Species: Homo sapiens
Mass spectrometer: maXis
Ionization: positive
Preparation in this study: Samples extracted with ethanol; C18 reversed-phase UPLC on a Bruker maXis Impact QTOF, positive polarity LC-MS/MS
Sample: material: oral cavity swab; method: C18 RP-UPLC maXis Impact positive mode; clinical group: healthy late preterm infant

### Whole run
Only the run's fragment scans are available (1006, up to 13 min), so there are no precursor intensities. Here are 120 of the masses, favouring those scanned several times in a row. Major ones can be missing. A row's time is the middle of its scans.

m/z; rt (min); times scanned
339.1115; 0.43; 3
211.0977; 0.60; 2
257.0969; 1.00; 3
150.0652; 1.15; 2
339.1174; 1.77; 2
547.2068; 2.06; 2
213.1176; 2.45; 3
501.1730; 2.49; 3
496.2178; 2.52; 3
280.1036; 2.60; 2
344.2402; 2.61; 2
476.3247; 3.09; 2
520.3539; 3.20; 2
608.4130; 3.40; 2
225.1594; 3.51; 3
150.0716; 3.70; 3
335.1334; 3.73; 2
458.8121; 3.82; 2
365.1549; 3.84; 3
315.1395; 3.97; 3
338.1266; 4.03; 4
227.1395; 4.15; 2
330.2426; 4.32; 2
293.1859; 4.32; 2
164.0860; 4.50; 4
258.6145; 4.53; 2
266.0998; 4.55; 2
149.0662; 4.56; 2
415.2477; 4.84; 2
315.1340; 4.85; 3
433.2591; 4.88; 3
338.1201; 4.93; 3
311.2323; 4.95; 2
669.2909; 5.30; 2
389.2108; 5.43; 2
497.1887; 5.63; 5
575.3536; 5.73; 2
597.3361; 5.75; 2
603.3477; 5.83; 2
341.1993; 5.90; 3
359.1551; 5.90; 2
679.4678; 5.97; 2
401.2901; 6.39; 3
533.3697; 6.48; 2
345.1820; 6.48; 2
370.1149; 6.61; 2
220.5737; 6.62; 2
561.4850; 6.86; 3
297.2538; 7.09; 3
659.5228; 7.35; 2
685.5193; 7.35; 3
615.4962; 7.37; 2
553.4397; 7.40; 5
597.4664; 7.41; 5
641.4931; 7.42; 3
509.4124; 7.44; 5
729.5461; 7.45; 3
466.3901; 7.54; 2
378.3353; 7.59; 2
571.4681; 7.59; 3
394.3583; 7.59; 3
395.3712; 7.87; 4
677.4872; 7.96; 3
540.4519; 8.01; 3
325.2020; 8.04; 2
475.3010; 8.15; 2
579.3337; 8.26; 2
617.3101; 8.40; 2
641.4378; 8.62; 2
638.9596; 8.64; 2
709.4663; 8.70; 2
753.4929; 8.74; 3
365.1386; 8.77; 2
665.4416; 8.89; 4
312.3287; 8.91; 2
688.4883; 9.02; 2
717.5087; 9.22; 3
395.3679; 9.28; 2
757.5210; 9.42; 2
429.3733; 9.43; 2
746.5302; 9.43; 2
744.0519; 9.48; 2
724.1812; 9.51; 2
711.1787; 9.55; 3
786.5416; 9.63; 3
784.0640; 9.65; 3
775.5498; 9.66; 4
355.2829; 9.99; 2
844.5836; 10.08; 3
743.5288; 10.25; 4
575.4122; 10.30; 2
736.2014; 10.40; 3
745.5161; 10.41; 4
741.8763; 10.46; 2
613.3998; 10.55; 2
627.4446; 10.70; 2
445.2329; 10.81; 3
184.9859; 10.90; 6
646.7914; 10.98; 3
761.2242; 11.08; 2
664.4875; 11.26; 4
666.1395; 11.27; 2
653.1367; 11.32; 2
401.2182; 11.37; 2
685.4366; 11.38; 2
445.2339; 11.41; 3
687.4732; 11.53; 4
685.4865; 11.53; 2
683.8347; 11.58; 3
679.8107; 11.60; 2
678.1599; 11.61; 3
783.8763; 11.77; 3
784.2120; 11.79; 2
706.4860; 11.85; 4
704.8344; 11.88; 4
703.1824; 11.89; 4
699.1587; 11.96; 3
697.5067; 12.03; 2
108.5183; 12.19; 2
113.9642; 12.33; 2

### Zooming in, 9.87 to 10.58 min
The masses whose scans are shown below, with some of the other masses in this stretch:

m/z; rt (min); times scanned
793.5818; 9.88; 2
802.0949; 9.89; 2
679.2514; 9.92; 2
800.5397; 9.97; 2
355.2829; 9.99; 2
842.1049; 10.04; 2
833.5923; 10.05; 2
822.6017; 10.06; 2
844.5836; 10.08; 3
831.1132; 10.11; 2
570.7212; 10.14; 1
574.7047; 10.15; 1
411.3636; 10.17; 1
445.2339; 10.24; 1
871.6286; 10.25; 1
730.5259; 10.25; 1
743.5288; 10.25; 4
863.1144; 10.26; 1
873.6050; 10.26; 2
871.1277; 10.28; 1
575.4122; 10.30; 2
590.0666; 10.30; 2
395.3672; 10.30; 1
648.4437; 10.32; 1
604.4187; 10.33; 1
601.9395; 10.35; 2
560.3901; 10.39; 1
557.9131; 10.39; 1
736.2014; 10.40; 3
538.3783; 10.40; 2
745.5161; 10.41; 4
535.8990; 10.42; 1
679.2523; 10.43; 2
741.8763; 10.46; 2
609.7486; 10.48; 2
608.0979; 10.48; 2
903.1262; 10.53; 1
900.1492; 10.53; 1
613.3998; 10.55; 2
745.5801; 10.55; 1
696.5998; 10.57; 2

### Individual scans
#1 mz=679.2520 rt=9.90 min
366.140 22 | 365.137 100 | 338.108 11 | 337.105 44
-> Ranked ion formulas (unconfirmed): C40H39O10+, score 0.12.

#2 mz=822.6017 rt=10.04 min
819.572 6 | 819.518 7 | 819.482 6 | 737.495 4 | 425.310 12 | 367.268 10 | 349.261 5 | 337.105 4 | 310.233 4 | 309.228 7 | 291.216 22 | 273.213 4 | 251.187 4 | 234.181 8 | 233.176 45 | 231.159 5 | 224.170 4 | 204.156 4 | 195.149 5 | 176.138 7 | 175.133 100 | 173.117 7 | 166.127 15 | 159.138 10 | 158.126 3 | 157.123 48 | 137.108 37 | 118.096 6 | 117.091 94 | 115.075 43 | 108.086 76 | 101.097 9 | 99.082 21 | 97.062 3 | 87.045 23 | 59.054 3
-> By mass alone: 99.082 C6H11O+, 87.045 C4H7O2+.

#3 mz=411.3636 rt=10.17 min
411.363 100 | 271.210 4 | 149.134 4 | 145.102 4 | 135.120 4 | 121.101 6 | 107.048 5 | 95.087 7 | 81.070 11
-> Ion formula probably C29H47O+. Estimated probability 0.53.
Peak formulas, by exact mass:
411.363 = C29H47O+ precursor
149.134 = C11H17+
145.102 = C11H13+
121.101 = C9H13+
107.048 = C7H7O+
95.087 = C7H11+
81.070 = C6H9+
Ranked candidates for C29H46O [M+H]+:
C=C1C(=O)CC2CCC3(C)C4CCC5(C)C(C(C)CCCC(C)C)CCC5C4CC123, p=0.20
C=C1CC2CCC3(C)C4CCC5(C)C(C(C)CCCC(C)C)CCC5C4CC23C1=O, p=0.05
CC1=CC2CCC3(C)C4CCC5(C)C(C(C)CCCC(C)C)CCC5C4CC23C1=O, p=0.05
CC1=C(C(C)C)C1CC(C)C1CCC2C3CC=C4CC(O)CCC4(C)C3CCC12C, p=0.04
Calysterol, CC(C)C1=C(CC(C)C2CCC3C4CC=C5CC(O)CCC5(C)C4CCC23C)C1C, p=0.04
something else, p=0.62

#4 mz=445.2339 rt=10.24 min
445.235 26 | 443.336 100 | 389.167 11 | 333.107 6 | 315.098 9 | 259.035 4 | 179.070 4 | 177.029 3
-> Ion formula probably C20H39NaO7P+. Some main peaks are unassigned, so the spectrum may be mixed.

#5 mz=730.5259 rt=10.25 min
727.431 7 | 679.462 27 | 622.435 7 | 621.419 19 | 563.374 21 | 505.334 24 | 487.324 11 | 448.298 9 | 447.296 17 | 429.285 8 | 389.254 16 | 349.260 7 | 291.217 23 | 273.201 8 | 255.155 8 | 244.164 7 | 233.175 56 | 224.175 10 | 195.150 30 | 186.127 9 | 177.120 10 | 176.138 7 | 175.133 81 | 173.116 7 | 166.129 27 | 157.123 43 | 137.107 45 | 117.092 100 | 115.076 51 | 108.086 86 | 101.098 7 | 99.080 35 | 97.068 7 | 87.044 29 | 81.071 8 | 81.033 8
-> By mass alone: 87.044 C4H7O2+, 81.071 C6H9+.

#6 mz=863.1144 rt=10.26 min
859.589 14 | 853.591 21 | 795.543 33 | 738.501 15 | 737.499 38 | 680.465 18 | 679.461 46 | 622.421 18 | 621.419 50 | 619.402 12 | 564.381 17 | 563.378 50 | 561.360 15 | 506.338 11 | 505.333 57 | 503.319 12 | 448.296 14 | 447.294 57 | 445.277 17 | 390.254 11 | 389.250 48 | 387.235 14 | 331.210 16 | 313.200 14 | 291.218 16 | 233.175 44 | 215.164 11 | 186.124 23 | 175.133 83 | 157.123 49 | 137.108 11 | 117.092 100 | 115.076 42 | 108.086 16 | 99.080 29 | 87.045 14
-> By mass alone: 137.108 C8H13N2+, 87.045 C4H7O2+.

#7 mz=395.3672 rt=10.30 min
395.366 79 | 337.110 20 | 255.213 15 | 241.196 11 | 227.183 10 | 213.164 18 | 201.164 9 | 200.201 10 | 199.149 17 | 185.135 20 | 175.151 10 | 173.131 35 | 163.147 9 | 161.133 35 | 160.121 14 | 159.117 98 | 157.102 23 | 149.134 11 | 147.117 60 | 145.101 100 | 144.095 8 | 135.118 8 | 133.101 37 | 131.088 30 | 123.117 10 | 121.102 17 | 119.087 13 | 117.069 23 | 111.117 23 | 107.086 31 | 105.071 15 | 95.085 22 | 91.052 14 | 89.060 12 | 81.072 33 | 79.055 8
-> Ion formula probably C29H47+. Estimated probability 0.88. Likely class: Steroids and steroid derivatives.
Peak formulas, by exact mass:
395.366 = C29H47+ precursor
255.213 = C19H27+ (loss of C10H20)
241.196 = C18H25+ (loss of C11H22)
213.164 = C16H21+ (loss of C13H26)
201.164 = C15H21+ (loss of C14H26)
199.149 = C15H19+ (loss of C14H28)
185.135 = C14H17+
173.131 = C13H17+
163.147 = C12H19+
161.133 = C12H17+
159.117 = C12H15+
157.102 = C12H13+
149.134 = C11H17+
147.117 = C11H15+
145.101 = C11H13+
135.118 = C10H15+
133.101 = C10H13+
123.117 = C9H15+
121.102 = C9H13+
119.087 = C9H11+
117.069 = C9H9+
111.117 = C8H15+
107.086 = C8H11+
105.071 = C8H9+
95.085 = C7H11+
81.072 = C6H9+
79.055 = C6H7+
Ranked candidates:
Ikshusterol, CCC(CCC(C)C1CCC2C3C(O)C=C4CC(O)CCC4(C)C3CCC12C)C(C)C as [M+H-2H2O]+, p=0.19
Stigmast-4-ene-3,6-diol, CCC(CCC(C)C1CCC2C3CC(O)C4=CC(O)CCC4(C)C3CCC12C)C(C)C as [M+H-2H2O]+, p=0.04
CCC(CCC(C)C1CCC2C3C=CC4=CC=CCC4(C)C3CCC12C)C(C)C as [M+H]+, p=0.04
something else, p=0.73

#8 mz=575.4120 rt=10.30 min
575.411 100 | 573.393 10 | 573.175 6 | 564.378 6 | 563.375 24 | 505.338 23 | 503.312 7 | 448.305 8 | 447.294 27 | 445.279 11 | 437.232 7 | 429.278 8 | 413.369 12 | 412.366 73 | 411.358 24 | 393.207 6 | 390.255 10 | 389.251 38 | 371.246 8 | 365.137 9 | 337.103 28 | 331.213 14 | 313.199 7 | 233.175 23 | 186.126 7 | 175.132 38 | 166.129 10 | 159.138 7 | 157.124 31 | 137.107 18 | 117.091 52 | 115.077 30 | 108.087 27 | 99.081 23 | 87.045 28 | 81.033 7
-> By mass alone: 157.124 C9H17O2+, 115.077 C6H11O2+, 87.045 C4H7O2+.

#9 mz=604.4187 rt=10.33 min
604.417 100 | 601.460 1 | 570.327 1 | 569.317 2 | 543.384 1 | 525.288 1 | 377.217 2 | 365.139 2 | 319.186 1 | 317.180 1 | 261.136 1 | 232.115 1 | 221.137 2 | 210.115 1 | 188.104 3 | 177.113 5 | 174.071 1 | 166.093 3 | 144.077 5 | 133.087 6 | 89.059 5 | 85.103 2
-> By mass alone: 89.059 C4H9O2+, 85.103 C6H13+. Possible markers: 89.059 (polyethylene glycol unit).

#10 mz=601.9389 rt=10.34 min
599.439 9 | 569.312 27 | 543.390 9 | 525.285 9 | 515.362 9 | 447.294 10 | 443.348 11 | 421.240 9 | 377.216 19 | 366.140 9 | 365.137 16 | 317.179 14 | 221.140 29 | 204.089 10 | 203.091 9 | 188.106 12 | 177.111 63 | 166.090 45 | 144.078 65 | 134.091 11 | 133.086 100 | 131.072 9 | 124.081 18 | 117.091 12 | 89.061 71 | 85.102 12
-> By mass alone: 89.061 C4H9O2+, 85.102 C6H13+. Possible markers: 89.061 (polyethylene glycol unit).

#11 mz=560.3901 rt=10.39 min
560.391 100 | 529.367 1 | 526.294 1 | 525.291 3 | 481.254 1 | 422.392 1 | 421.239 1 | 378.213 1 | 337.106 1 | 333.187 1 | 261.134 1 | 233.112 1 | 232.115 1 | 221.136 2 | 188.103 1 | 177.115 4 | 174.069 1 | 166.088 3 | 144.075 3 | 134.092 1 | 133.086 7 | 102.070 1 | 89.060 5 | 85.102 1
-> By mass alone: 89.060 C4H9O2+, 85.102 C6H13+. Possible markers: 89.060 (polyethylene glycol unit).

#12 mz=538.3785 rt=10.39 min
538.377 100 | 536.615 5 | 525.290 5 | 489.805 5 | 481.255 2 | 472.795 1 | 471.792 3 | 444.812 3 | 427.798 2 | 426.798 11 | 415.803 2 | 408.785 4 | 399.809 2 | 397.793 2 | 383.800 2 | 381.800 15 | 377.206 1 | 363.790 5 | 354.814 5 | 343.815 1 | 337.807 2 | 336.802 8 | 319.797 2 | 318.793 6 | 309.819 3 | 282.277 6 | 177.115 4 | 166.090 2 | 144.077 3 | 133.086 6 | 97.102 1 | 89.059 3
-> By mass alone: 97.102 C7H13+, 89.059 C4H9O2+. Possible markers: 89.059 (polyethylene glycol unit).

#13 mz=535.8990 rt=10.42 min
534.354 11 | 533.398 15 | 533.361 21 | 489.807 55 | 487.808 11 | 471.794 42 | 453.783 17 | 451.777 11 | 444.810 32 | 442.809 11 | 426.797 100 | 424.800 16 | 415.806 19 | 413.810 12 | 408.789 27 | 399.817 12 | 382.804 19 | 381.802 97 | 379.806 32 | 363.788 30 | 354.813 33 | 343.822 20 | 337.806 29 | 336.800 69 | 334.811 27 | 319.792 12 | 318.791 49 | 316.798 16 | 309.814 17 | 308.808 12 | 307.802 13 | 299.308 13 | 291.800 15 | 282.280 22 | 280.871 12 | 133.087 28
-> Reads as inorganic or metal-containing ion. Estimated probability 0.80.

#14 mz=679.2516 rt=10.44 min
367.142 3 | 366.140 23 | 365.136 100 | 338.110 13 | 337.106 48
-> Ranked ion formulas (unconfirmed): C40H39O10+, score 0.13.

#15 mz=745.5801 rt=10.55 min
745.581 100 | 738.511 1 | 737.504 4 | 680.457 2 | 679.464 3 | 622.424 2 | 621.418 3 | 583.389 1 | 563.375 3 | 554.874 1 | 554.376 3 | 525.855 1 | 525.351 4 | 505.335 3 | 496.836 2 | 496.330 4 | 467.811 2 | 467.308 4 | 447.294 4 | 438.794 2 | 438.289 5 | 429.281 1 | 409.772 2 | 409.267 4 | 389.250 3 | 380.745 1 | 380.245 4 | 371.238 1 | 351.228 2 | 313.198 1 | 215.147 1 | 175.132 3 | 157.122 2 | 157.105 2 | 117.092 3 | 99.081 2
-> Ion formula C40H82NaO10+; adduct and structure open. Another ion of the same compound would help confirm this.

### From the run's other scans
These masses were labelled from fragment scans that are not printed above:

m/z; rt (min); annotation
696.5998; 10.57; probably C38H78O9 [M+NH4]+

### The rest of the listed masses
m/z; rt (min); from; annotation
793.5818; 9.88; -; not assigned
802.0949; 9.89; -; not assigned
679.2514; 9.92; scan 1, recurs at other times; not assigned (perhaps background, or a peak's tail)
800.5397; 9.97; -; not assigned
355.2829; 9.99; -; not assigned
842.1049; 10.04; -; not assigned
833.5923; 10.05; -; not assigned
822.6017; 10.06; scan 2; not assigned
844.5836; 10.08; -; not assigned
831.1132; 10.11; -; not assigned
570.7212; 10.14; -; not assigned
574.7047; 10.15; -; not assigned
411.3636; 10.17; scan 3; tentatively C29H47O+
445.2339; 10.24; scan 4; tentatively C20H39NaO7P+ (the spectrum may be mixed)
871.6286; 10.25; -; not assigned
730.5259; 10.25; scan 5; not assigned
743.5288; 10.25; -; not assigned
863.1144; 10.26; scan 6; not assigned
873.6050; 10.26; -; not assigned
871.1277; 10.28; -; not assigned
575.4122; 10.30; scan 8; not assigned
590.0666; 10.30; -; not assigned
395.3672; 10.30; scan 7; tentatively C29H47+
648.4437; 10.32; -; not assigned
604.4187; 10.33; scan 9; not assigned
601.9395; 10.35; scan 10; not assigned
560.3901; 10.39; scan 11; not assigned
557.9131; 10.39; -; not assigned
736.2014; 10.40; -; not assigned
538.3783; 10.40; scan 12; not assigned
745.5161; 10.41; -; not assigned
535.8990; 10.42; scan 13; probably an inorganic or metal-containing ion
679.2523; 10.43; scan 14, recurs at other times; not assigned (perhaps background, or a peak's tail)
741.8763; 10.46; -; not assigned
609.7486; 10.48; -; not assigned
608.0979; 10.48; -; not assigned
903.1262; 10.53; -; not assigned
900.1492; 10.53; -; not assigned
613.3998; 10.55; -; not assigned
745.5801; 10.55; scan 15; probably C40H82NaO10+